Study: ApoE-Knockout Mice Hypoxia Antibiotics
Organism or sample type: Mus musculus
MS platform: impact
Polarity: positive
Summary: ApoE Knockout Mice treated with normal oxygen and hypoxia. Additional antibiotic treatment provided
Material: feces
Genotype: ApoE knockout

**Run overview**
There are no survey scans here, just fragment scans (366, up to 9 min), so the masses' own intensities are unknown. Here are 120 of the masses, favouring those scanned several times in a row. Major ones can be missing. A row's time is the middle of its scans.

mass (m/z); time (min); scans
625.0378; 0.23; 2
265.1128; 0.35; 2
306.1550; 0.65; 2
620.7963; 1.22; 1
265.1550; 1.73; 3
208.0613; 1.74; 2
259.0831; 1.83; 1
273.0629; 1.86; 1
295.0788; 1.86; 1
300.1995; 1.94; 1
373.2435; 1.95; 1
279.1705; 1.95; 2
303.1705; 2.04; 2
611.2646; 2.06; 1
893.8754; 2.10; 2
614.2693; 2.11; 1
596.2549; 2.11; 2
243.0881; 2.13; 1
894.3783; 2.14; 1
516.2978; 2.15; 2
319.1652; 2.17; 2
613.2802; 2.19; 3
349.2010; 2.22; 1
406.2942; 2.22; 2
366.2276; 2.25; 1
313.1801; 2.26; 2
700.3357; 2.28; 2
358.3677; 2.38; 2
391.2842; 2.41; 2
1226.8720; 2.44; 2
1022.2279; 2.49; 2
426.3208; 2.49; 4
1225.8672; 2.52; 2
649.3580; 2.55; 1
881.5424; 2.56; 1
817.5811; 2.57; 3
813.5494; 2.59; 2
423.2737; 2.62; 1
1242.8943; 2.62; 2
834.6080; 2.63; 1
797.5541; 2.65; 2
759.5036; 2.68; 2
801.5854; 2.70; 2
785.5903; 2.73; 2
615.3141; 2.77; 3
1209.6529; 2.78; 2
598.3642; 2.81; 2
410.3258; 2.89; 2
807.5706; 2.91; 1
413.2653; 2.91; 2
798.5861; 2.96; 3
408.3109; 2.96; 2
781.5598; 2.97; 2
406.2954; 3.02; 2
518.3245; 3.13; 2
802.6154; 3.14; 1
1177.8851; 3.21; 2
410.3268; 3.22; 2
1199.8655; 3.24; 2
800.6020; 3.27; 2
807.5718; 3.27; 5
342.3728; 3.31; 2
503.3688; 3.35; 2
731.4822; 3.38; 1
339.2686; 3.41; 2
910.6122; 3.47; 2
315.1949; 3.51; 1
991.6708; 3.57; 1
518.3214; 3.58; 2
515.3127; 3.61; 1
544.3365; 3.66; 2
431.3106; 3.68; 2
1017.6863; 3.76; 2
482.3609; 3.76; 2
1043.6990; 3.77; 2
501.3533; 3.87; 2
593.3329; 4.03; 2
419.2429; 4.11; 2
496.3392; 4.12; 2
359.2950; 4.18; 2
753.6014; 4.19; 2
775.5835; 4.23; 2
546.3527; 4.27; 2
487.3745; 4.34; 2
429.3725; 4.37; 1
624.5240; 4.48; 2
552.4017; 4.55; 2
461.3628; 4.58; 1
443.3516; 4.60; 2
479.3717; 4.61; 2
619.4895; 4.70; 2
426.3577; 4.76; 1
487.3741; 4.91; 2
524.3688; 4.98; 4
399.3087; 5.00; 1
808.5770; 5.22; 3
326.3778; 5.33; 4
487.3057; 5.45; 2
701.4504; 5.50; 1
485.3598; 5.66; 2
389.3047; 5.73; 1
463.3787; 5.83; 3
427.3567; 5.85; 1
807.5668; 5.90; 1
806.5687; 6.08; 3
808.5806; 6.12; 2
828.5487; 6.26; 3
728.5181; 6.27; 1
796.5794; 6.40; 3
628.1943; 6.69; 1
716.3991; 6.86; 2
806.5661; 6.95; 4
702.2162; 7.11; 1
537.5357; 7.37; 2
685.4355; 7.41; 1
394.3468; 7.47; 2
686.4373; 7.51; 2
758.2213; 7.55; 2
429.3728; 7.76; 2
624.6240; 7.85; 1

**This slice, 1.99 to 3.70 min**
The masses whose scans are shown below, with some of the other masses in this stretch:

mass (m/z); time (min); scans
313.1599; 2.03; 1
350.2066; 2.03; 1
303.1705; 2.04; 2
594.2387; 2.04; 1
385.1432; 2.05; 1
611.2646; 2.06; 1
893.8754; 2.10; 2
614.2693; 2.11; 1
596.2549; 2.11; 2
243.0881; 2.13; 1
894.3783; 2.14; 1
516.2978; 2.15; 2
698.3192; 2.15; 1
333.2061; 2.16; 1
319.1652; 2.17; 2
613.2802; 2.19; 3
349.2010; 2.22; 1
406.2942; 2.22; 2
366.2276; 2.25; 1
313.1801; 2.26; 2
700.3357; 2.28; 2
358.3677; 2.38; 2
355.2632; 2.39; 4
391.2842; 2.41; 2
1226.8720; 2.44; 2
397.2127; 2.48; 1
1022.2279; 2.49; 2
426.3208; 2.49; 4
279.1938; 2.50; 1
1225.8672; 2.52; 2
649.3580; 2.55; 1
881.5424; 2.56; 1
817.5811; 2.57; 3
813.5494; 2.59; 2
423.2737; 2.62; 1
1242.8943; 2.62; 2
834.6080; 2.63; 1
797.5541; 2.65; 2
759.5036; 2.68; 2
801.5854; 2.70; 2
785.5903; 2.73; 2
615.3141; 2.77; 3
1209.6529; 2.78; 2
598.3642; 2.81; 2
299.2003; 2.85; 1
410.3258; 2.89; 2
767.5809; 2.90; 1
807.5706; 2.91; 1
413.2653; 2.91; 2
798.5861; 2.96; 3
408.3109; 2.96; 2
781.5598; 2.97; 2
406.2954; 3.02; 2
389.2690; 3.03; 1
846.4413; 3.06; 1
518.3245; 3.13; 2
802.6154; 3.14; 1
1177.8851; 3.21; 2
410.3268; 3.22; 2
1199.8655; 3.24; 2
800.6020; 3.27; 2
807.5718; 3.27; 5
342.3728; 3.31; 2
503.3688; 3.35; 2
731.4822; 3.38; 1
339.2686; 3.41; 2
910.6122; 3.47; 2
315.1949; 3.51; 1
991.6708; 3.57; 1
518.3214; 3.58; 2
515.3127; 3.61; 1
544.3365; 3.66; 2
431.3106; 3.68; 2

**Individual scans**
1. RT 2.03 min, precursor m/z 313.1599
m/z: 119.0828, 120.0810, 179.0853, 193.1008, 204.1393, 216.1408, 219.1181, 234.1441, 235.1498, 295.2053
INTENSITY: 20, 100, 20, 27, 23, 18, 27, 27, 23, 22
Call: Small ions: 120.0810 C8H10N+. Possible markers: 120.0810 (phenylalanine immonium).

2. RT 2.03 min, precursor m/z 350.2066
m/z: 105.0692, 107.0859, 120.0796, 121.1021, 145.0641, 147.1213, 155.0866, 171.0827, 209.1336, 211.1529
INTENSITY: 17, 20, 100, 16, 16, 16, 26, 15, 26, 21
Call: Ion formula C18H28N3O4+; adduct and structure open. This scan alone may not settle the call.

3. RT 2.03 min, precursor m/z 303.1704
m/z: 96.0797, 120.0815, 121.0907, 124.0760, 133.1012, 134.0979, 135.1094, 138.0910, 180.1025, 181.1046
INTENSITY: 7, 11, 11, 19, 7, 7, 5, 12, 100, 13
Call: Tentative composition C17H23N2O3+.
Annotated peaks:
- 120.0815: C8H10N+
- 124.0760: C7H10NO+
- 133.1012: C10H13+
- 138.0910: C8H12NO+
- 180.1025: C10H14NO2+

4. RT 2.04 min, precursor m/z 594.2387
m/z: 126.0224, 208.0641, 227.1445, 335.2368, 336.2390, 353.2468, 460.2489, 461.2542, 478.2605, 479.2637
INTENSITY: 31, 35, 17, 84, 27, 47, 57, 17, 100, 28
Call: Ion C26H44NO10S2+, likely [M+H]+ of C26H43NO10S2; structure open.
Annotated peaks:
- 126.0224: C2H8NO3S+
- 208.0641: C7H14NO4S+
- 227.1445: C16H19O+
- 335.2368: C24H31O+
- 353.2468: C24H33O2+
- 460.2489: C23H40O7S+•
Structure candidates for C26H43NO10S2 [M+H]+, most likely first:
- CC(CCC(=O)NCCS(=O)(=O)O)C1CCC2C3C(=O)CC4CC(OS(=O)(=O)O)CCC4(C)C3CC(O)C12C (in silico) (0.04)
- CC(CCC(=O)NCCS(=O)(=O)O)C1CCC2C3C(OS(=O)(=O)O)CC4CC(=O)CCC4(C)C3CC(O)C12C (in silico) (0.03)
- CC(CCC(=O)NCCS(=O)(=O)O)C1CCC2C3C(O)CC4CC(=O)CCC4(C)C3CC(OS(=O)(=O)O)C12C (in silico) (0.03)
- not listed (0.90)

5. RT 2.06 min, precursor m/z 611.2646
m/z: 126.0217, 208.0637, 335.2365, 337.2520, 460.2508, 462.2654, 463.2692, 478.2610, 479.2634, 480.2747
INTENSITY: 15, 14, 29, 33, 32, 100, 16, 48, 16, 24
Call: Appears at about the same time as scan 4, and the two masses fit one molecule, C26H43NO10S2, as [M+H]+ there and [M+NH4]+ here. That would make the ion C26H47N2O10S2+.
Annotated peaks:
- 126.0217: C2H8NO3S+
- 460.2508: C23H40O7S+•

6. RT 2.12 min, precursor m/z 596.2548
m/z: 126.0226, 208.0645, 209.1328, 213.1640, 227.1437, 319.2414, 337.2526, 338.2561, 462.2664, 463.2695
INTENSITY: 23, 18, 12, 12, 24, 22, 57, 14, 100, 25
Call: [M+H]+ of C26H45NO10S2; a weak lead is 3-Sulfocholyltaurine, CC(CCC(=O)NCCS(=O)(=O)O)C1CCC2C3C(O)CC4CC(OS(=O)(=O)O)CCC4(C)C3CC(O)C12C or something close to it.
Annotated peaks:
- 126.0226: C2H8NO3S+
- 208.0645: C7H14NO4S+
- 209.1328: C16H17+
- 213.1640: C16H21+
- 227.1437: C16H19O+
- 319.2414: C24H31+
- 337.2526: C24H33O+
Structure candidates for C26H45NO10S2 [M+H]+, most likely first:
- 3-Sulfocholyltaurine, CC(CCC(=O)NCCS(=O)(=O)O)C1CCC2C3C(O)CC4CC(OS(=O)(=O)O)CCC4(C)C3CC(O)C12C (0.40)
- CC(CCC(=O)NCCS(=O)(=O)O)C1CCC2C3C(OS(=O)(=O)O)CC4CC(O)CCC4(C)C3CC(O)C12C (0.13)
- CC(CCC(=O)NCCS(=O)(=O)O)C1CCC2C3C(OS(=O)(=O)O)C(O)C4CC(O)CCC4(C)C3CCC12C (0.06)
- not listed (0.41)

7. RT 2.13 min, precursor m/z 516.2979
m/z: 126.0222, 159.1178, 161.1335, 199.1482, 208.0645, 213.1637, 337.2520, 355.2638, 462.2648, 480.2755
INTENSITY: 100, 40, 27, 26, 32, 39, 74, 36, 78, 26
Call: Ion formula C26H46NO7S+; adduct and structure open. Likely class: Steroids and steroid derivatives.
Annotated peaks:
- 126.0222: C2H8NO3S+
- 159.1178: C12H15+
- 161.1335: C12H17+
- 199.1482: C15H19+
- 208.0645: C7H14NO4S+
- 213.1637: C16H21+
- 337.2520: C24H33O+
- 355.2638: C24H35O2+

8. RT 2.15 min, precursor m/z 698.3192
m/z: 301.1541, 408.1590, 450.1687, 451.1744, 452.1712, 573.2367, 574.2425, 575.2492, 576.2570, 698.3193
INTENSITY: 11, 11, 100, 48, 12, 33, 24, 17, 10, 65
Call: Ion C35H48N5O8S+, likely [M+H]+ of C35H47N5O8S; structure open.
Annotated peaks:
- 573.2367: C28H37N4O7S+
- 574.2425: C33H36NO8+
- 698.3193: C35H48N5O8S+ (precursor)
Structure candidates for C35H47N5O8S [M+H]+, most likely first:
- C=CC1=C(C)C(Cc2[nH]c(Cc3[nH]c(CC4NC(=O)C(CC)=C4C)c(C)c3CCC(=O)O)c(CCC(=O)NCCS(=O)(=O)O)c2C)NC1=O (in silico) (0.15)
- not listed (0.85)

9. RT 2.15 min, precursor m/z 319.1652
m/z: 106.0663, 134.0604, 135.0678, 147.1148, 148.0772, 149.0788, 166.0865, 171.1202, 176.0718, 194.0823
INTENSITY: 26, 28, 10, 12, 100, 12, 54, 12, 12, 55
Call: Ion C17H23N2O4+, likely [M+H]+ of C17H22N2O4; structure open.
Annotated peaks:
- 106.0663: C7H8N+
- 134.0604: C8H8NO+
- 135.0678: C8H9NO+•
- 166.0865: C9H12NO2+
- 176.0718: C10H10NO2+
- 194.0823: C10H12NO3+

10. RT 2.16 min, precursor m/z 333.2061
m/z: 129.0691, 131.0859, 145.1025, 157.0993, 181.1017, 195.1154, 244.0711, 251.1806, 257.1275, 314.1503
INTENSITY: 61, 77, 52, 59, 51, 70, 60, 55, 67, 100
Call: Ion C20H29O4+, likely [M+H]+ of C20H28O4; structure open.

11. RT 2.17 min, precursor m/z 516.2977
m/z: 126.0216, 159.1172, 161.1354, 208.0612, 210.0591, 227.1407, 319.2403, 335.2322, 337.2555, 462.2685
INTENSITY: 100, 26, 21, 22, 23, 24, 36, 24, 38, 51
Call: Ion C26H46NO7S+, likely [M+H]+ of C26H45NO7S; structure open.
Annotated peaks:
- 126.0216: C2H8NO3S+
- 159.1172: C12H15+
- 161.1354: C9H21S+
- 208.0612: C10H10NO4+
- 210.0591: C10H12NO2S+
- 462.2685: C26H40NO4S+
Structure candidates for C26H45NO7S [M+H]+, most likely first:
- taurohyocholic acid, CC(CCC(=O)NCCS(=O)(=O)O)C1CCC2C3C(O)C(O)C4CC(O)CCC4(C)C3CCC12C (0.26)
- CC(CCC(=O)NCCS(=O)(=O)O)C1CCC2C3(O)CCC4CC(O)CCC4(C)C3CC(O)C12C (0.11)
- CC(CCC(=O)NCCS(=O)(=O)O)C1CCC2(O)C3C(O)CC4CC(O)CCC4(C)C3CCC12C (0.04)
- not listed (0.59)

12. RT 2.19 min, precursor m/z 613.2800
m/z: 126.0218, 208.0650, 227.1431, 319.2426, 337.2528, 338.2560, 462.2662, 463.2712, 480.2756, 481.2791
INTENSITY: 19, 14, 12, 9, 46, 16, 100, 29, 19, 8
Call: Appears at about the same time as scan 6, and together they fit one molecule, C26H45NO10S2, as [M+H]+ there and [M+NH4]+ here. [M+NH4]+ of C26H45NO10S2; a weak lead is 3-Sulfocholyltaurine, CC(CCC(=O)NCCS(=O)(=O)O)C1CCC2C3C(O)CC4CC(OS(=O)(=O)O)CCC4(C)C3CC(O)C12C or something close to it.
Annotated peaks:
- 126.0218: C2H8NO3S+
- 208.0650: C7H14NO4S+
- 227.1431: C16H19O+
Structure candidates for C26H45NO10S2 [M+NH4]+, most likely first:
- 3-Sulfocholyltaurine, CC(CCC(=O)NCCS(=O)(=O)O)C1CCC2C3C(O)CC4CC(OS(=O)(=O)O)CCC4(C)C3CC(O)C12C (0.28)
- CC(CCC(=O)NCCS(=O)(=O)O)C1CCC2C3C(OS(=O)(=O)O)CC4CC(O)CCC4(C)C3CC(O)C12C (0.14)
- CC(CCC(=O)NCCS(=O)(=O)O)C1CCC2C3C(O)CC4CC(O)CCC4(C)C3CC(OS(=O)(=O)O)C12C (in silico) (0.03)
- not listed (0.55)

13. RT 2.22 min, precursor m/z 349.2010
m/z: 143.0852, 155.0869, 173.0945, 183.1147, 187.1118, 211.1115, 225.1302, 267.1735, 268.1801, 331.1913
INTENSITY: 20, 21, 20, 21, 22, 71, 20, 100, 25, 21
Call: Ion C20H29O5+, likely [M+H]+ of C20H28O5; structure open.

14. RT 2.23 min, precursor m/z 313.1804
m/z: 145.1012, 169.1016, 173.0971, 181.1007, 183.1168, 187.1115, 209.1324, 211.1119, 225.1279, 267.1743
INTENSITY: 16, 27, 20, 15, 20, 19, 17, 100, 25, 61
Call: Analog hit: 9-hydroxy-1,4a-dimethyl-7-propan-2-yl-2,3,4,9,10,10a-hexahydrophenanthrene-1-carboxylic acid | CC(C)c1ccc2c(c1)C(O)CC1C(C)(C(=O)O)CCCC21C | [M+H-H2O]+ | delta +13.9793 | +O -H2. That gives C20H25O3+. The scaffold is a hypothesis.
Annotated peaks:
- 145.1012: C11H13+
- 169.1016: C13H13+
- 173.0971: C12H13O+
- 181.1007: C14H13+
- 183.1168: C14H15+
- 187.1115: C13H15O+
- 209.1324: C16H17+
- 211.1119: C15H15O+
- 225.1279: C16H17O+
- 267.1743: C19H23O+

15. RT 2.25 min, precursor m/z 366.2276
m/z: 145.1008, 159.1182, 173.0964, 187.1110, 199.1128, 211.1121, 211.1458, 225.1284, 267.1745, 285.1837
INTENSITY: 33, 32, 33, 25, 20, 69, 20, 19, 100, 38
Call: Appears at about the same time as scan 13, and the two masses fit one molecule, C20H28O5, as [M+H]+ there and [M+NH4]+ here. So this ion is probably C20H32NO5+.

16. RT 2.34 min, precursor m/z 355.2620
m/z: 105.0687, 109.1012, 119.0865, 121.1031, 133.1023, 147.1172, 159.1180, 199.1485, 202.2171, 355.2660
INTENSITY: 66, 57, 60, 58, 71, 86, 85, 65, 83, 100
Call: Tentative composition C24H35O2+. Possibly formed in the source.

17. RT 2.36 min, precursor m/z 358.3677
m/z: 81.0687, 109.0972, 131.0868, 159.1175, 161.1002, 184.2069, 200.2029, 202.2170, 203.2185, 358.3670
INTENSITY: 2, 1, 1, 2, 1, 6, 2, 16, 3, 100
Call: Tentative composition C22H48NO2+.
Annotated peaks:
- 184.2069: C12H26N+
- 202.2170: C12H28NO+
- 358.3670: C22H48NO2+ (precursor)

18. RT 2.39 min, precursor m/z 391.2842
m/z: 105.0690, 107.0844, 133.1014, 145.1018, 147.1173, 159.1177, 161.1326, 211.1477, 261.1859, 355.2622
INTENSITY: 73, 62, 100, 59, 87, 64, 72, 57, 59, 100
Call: Ion formula C24H39O4+; adduct and structure open.
Annotated peaks:
- 133.1014: C10H13+
- 145.1018: C11H13+
- 147.1173: C11H15+
- 159.1177: C12H15+
- 161.1326: C12H17+
- 211.1477: C16H19+
- 261.1859: C17H25O2+
- 355.2622: C24H35O2+

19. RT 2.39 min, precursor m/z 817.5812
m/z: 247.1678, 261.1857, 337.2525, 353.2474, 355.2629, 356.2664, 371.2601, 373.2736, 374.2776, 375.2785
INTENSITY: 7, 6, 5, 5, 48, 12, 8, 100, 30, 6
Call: Ion formula C48H81O10+; adduct and structure open. Likely class: Steroids and steroid derivatives.
Annotated peaks:
- 261.1857: C17H25O2+
- 337.2525: C24H33O+
- 353.2474: C24H33O2+
- 355.2629: C24H35O2+
- 371.2601: C24H35O3+
- 373.2736: C24H37O3+

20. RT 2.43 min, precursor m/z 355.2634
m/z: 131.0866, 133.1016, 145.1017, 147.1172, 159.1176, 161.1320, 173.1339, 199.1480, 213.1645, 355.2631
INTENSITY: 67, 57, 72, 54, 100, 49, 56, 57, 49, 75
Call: Ion formula C24H35O2+; adduct and structure open. Possibly formed in the source.
Annotated peaks:
- 131.0866: C10H11+
- 133.1016: C10H13+
- 145.1017: C11H13+
- 147.1172: C11H15+
- 159.1176: C12H15+
- 161.1320: C12H17+
- 173.1339: C13H17+
- 199.1480: C15H19+
- 213.1645: C16H21+
- 355.2631: C24H35O2+ (precursor)

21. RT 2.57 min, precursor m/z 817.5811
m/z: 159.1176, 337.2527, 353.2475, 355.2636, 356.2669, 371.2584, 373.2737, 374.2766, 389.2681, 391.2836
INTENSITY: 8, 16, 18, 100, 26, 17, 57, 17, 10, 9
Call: Ion formula C48H81O10+; adduct and structure open.
Annotated peaks:
- 159.1176: C12H15+
- 337.2527: C24H33O+
- 353.2475: C24H33O2+
- 355.2636: C24H35O2+
- 371.2584: C24H35O3+
- 373.2737: C24H37O3+
- 389.2681: C24H37O4+
- 391.2836: C24H39O4+

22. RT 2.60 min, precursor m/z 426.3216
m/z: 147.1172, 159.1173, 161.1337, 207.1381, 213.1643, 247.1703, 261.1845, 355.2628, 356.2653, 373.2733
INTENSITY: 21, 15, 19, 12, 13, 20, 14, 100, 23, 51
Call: C24H40O5, [M+NH4]+: cholic acid or an isomer (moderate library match). CC(CCC(=O)O)C1CCC2C3C(O)CC4CC(O)CCC4(C)C3CC(O)C12C.
Annotated peaks:
- 147.1172: C11H15+
- 159.1173: C12H15+
- 161.1337: C12H17+
- 207.1381: C13H19O2+
- 213.1643: C16H21+
- 355.2628: C24H35O2+
- 373.2733: C24H37O3+

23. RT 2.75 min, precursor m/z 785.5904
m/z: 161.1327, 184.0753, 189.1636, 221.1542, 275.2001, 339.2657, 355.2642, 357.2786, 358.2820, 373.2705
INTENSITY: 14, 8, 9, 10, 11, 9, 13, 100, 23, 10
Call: Ion formula C48H81O8+; adduct and structure open. Likely class: Steroids and steroid derivatives.
Annotated peaks:
- 161.1327: C12H17+
- 189.1636: C14H21+
- 221.1542: C14H21O2+
- 275.2001: C18H27O2+
- 355.2642: C24H35O2+
- 357.2786: C24H37O2+

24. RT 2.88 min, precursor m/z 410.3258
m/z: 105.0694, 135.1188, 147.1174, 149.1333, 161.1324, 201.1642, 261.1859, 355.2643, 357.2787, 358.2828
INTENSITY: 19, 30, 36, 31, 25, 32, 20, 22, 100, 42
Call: [M+NH4]+ of C24H40O4; probably Deoxycholic acid, CC(CCC(=O)O)C1CCC2C3CCC4CC(O)CCC4(C)C3CC(O)C12C or a near isomer. Likely class: Steroids and steroid derivatives.
Annotated peaks:
- 105.0694: C8H9+
- 147.1174: C11H15+
- 149.1333: C11H17+
- 161.1324: C12H17+
- 201.1642: C15H21+
- 357.2787: C24H37O2+
Structure candidates for C24H40O4 [M+NH4]+, most likely first:
- Deoxycholic acid, CC(CCC(=O)O)C1CCC2C3CCC4CC(O)CCC4(C)C3CC(O)C12C (0.39)
- Hyodeoxycholic acid, CC(CCC(=O)O)C1CCC2C3CC(O)C4CC(O)CCC4(C)C3CCC12C (0.08)
- ChenoDeoxyCholic acid, CC(CCC(=O)O)C1CCC2C3C(O)CC4CC(O)CCC4(C)C3CCC12C (0.08)
- CC(CCC(=O)O)C1CCC2C3CCC4CC(O)CCC4(C)C3C(O)CC12C (0.04)
- 11beta,12beta-Dihydroxy-5beta-cholan-24-oic Acid, CC(CCC(=O)O)C1CCC2C3CCC4CCCCC4(C)C3C(O)C(O)C12C (0.04)
- not listed (0.37)

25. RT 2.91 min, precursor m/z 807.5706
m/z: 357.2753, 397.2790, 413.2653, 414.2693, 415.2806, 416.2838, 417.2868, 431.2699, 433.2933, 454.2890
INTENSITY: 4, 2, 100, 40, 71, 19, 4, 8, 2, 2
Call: Elutes with scan 24, and the two masses fit one molecule, C24H40O4, as [M+NH4]+ there and [2M+Na]+ here. That would make the ion C48H80NaO8+.
Annotated peaks:
- 413.2653: C24H38NaO4+
- 415.2806: C24H40NaO4+

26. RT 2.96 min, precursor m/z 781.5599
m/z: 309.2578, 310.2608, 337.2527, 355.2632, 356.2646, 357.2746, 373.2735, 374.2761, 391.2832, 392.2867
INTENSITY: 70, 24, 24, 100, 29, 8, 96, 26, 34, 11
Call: Ion formula C48H77O8+; adduct and structure open.
Annotated peaks:
- 309.2578: C23H33+
- 337.2527: C24H33O+
- 355.2632: C24H35O2+
- 373.2735: C24H37O3+
- 391.2832: C24H39O4+

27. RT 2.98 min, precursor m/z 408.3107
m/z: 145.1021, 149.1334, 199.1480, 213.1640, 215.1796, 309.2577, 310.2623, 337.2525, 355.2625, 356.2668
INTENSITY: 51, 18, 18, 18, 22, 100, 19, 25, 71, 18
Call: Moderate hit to 12-Ketolithocholic acid, CC(CCC(=O)O)C1CCC2C3CCC4CC(O)CCC4(C)C3CC(=O)C12C; C24H38O4 as [M+NH4]+. The formula is firmer than the structure.
Annotated peaks:
- 145.1021: C11H13+
- 149.1334: C11H17+
- 199.1480: C15H19+
- 213.1640: C16H21+
- 215.1796: C16H23+
- 309.2577: C23H33+
- 337.2525: C24H33O+
- 355.2625: C24H35O2+

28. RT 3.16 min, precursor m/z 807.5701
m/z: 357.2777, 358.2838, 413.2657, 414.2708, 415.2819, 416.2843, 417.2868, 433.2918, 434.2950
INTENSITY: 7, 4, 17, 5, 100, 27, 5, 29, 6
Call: Ion formula C48H80NaO8+; adduct and structure open.
Annotated peaks:
- 413.2657: C24H38NaO4+
- 415.2819: C24H40NaO4+

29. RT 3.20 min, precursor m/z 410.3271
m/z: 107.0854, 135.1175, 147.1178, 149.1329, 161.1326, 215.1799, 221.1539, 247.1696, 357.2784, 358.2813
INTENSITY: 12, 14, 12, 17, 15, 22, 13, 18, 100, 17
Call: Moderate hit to Deoxycholic acid, CC(CCC(=O)O)C1CCC2C3CCC4CC(O)CCC4(C)C3CC(O)C12C; C24H40O4 as [M+NH4]+. The formula is firmer than the structure. The spectrum does not separate it from ChenoDeoxyCholic acid (CC(CCC(=O)O)C1CCC2C3C(O)CC4CC(O)CCC4(C)C3CCC12C).
Annotated peaks:
- 107.0854: C8H11+
- 135.1175: C10H15+
- 147.1178: C11H15+
- 149.1329: C11H17+
- 161.1326: C12H17+
- 215.1799: C16H23+
- 221.1539: C14H21O2+
- 357.2784: C24H37O2+

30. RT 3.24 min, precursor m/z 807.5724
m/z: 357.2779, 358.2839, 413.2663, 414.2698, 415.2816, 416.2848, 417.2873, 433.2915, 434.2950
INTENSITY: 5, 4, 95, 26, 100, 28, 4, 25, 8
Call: Comes out with scan 29, and together they fit one molecule, C24H40O4, as [M+NH4]+ there and [2M+Na]+ here. The ion is then C48H80NaO8+.
Annotated peaks:
- 413.2663: C24H38NaO4+
- 415.2816: C24H40NaO4+

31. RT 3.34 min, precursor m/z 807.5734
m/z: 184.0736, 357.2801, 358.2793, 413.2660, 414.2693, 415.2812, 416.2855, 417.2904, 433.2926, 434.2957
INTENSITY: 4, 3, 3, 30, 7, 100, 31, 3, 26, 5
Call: Comes out with scan 29, and the two masses fit one molecule, C24H40O4, as [M+NH4]+ there and [2M+Na]+ here. So this ion is probably C48H80NaO8+.
Annotated peaks:
- 413.2660: C24H38NaO4+
- 415.2812: C24H40NaO4+

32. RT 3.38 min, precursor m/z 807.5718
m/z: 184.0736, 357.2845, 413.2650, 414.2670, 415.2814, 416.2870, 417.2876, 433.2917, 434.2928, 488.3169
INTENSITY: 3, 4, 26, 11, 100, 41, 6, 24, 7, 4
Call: Comes out with scan 29, and together they fit one molecule, C24H40O4, as [M+NH4]+ there and [2M+Na]+ here. So this ion is probably C48H80NaO8+.
Annotated peaks:
- 413.2650: C24H38NaO4+
- 415.2814: C24H40NaO4+

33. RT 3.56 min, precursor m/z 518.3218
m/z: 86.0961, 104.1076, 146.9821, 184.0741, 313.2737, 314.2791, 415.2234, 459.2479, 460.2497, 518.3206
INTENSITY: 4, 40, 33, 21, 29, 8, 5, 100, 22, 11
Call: Tentative: LPC 16:0 (C24H50NO7P, [M+Na]+).
Annotated peaks:
- 86.0961: C5H12N+
- 104.1076: C5H14NO+
- 146.9821: C2H5NaO4P+
- 313.2737: C19H37O3+
- 415.2234: C19H37NaO6P+
- 459.2479: C21H41NaO7P+
- 518.3206: C24H50NNaO7P+ (precursor)

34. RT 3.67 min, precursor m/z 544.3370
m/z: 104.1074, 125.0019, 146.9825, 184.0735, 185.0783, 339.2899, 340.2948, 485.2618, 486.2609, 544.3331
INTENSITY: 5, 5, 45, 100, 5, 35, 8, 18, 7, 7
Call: Ion formula C26H52NNaO7P+; adduct and structure open.
Annotated peaks:
- 104.1074: C5H14NO+
- 146.9825: C2H5NaO4P+
- 486.2609: C22H42NNaO7P+
- 544.3331: C26H52NNaO7P+ (precursor)

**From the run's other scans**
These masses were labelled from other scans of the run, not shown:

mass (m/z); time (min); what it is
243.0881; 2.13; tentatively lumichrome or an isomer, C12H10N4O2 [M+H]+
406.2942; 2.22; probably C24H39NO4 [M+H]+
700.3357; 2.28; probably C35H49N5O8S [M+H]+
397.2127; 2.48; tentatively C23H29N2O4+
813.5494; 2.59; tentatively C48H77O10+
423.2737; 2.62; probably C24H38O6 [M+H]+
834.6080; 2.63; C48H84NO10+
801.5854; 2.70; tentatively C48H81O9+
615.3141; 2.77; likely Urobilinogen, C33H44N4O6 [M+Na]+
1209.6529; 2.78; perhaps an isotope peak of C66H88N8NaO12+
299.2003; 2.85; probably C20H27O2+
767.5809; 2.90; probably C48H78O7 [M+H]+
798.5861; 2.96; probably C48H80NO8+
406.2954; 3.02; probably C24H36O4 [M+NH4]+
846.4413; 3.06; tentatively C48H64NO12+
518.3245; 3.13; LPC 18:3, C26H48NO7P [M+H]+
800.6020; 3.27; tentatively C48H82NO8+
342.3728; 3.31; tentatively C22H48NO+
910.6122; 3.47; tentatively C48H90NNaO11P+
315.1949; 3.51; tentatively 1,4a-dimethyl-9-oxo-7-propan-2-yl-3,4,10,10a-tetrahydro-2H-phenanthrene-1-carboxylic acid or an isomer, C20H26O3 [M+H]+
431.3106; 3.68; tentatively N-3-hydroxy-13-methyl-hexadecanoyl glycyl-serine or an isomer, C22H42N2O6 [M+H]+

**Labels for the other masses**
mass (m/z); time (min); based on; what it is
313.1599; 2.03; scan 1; unassigned
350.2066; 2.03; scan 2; probably C18H28N3O4+
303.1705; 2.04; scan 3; tentatively C17H23N2O3+
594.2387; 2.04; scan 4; probably C26H43NO10S2 [M+H]+
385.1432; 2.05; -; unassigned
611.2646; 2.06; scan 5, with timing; probably [M+NH4]+ of the molecule that gives 594.2387 (C26H43NO10S2)
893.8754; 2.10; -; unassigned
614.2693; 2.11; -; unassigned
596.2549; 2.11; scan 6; tentatively 3-Sulfocholyltaurine or an isomer, C26H45NO10S2 [M+H]+
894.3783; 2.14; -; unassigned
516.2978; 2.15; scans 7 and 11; probably C26H45NO7S [M+H]+
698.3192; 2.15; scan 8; probably C35H47N5O8S [M+H]+
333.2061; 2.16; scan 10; probably C20H28O4 [M+H]+
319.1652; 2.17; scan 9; probably C17H22N2O4 [M+H]+
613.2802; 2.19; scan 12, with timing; probably [M+NH4]+ of the molecule that gives 596.2549 (tentatively 3-Sulfocholyltaurine or an isomer)
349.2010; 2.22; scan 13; probably C20H28O5 [M+H]+
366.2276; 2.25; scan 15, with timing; probably [M+NH4]+ of the molecule that gives 349.2010 (C20H28O5)
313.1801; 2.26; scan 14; C20H25O3+
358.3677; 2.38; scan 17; tentatively C22H48NO2+
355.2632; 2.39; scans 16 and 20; tentatively C24H35O2+
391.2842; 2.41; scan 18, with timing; probably [M+H-H2O]+ of the molecule that gives 426.3208 (tentatively cholic acid or an isomer)
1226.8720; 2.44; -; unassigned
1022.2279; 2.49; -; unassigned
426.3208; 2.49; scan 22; tentatively cholic acid or an isomer, C24H40O5 [M+NH4]+
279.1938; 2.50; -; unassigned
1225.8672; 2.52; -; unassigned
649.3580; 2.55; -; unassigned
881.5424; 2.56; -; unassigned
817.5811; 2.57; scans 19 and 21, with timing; probably [2M+H]+ of the molecule that gives 426.3208 (tentatively cholic acid or an isomer)
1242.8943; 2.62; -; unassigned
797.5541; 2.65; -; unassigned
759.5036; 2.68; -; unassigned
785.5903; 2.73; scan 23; C48H81O8+
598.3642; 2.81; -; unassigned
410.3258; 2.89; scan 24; likely Deoxycholic acid or an isomer, C24H40O4 [M+NH4]+
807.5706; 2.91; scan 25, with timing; probably [2M+Na]+ of the molecule that gives 410.3258 (likely Deoxycholic acid or an isomer)
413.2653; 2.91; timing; probably [M+Na]+ of the molecule that gives 408.3109 (tentatively 12-Ketolithocholic acid or an isomer)
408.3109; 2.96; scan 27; tentatively 12-Ketolithocholic acid or an isomer, C24H38O4 [M+NH4]+
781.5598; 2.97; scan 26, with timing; probably [2M+H]+ of the molecule that gives 408.3109 (tentatively 12-Ketolithocholic acid or an isomer)
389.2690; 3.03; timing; probably [M+H]+ of the molecule that gives 406.2954 (C24H36O4)
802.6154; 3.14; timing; probably [2M+NH4]+ of the molecule that gives 410.3268 (tentatively Deoxycholic acid or an isomer)
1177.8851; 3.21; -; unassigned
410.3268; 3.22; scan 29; tentatively Deoxycholic acid or an isomer, C24H40O4 [M+NH4]+
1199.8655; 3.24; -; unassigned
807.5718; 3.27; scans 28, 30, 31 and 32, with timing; probably [2M+Na]+ of the molecule that gives 410.3268 (tentatively Deoxycholic acid or an isomer)
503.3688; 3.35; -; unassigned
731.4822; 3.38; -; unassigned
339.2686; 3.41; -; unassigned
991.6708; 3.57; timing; probably [2M+H]+ of the molecule that gives 518.3214 (tentatively LPC 16:0 or an isomer)
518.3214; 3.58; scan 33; tentatively LPC 16:0 or an isomer, C24H50NO7P [M+Na]+
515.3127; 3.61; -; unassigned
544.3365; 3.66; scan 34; C26H52NNaO7P+

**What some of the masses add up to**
- At 2.04 min, 2 masses probably come from one molecule, C26H43NO10S2: 594.2387 [M+H]+ and 611.2646 [M+NH4]+.
- At 2.11 min, 2 masses probably come from one molecule, tentatively 3-Sulfocholyltaurine or an isomer (C26H45NO10S2): 596.2549 [M+H]+ and 613.2802 [M+NH4]+.
- At 2.22 min, 2 masses probably come from one molecule, C20H28O5: 349.2010 [M+H]+ and 366.2276 [M+NH4]+.
- At 2.49 min, 3 masses probably come from one molecule, tentatively cholic acid or an isomer (C24H40O5): 426.3208 [M+NH4]+, 391.2842 [M+H-H2O]+ and 817.5811 [2M+H]+.
- At 2.89 min, 2 masses probably come from one molecule, likely Deoxycholic acid or an isomer (C24H40O4): 410.3258 [M+NH4]+ and 807.5706 [2M+Na]+.
- At 2.96 min, 3 masses probably come from one molecule, tentatively 12-Ketolithocholic acid or an isomer (C24H38O4): 408.3109 [M+NH4]+, 413.2653 [M+Na]+ and 781.5598 [2M+H]+.
- At 3.02 min, 2 masses probably come from one molecule, C24H36O4: 406.2954 [M+NH4]+ and 389.2690 [M+H]+.
- At 3.22 min, 3 masses probably come from one molecule, tentatively Deoxycholic acid or an isomer (C24H40O4): 410.3268 [M+NH4]+, 807.5718 [2M+Na]+ and 802.6154 [2M+NH4]+.
- At 3.58 min, 2 masses probably come from one molecule, tentatively LPC 16:0 or an isomer (C24H50NO7P): 518.3214 [M+Na]+ and 991.6708 [2M+H]+.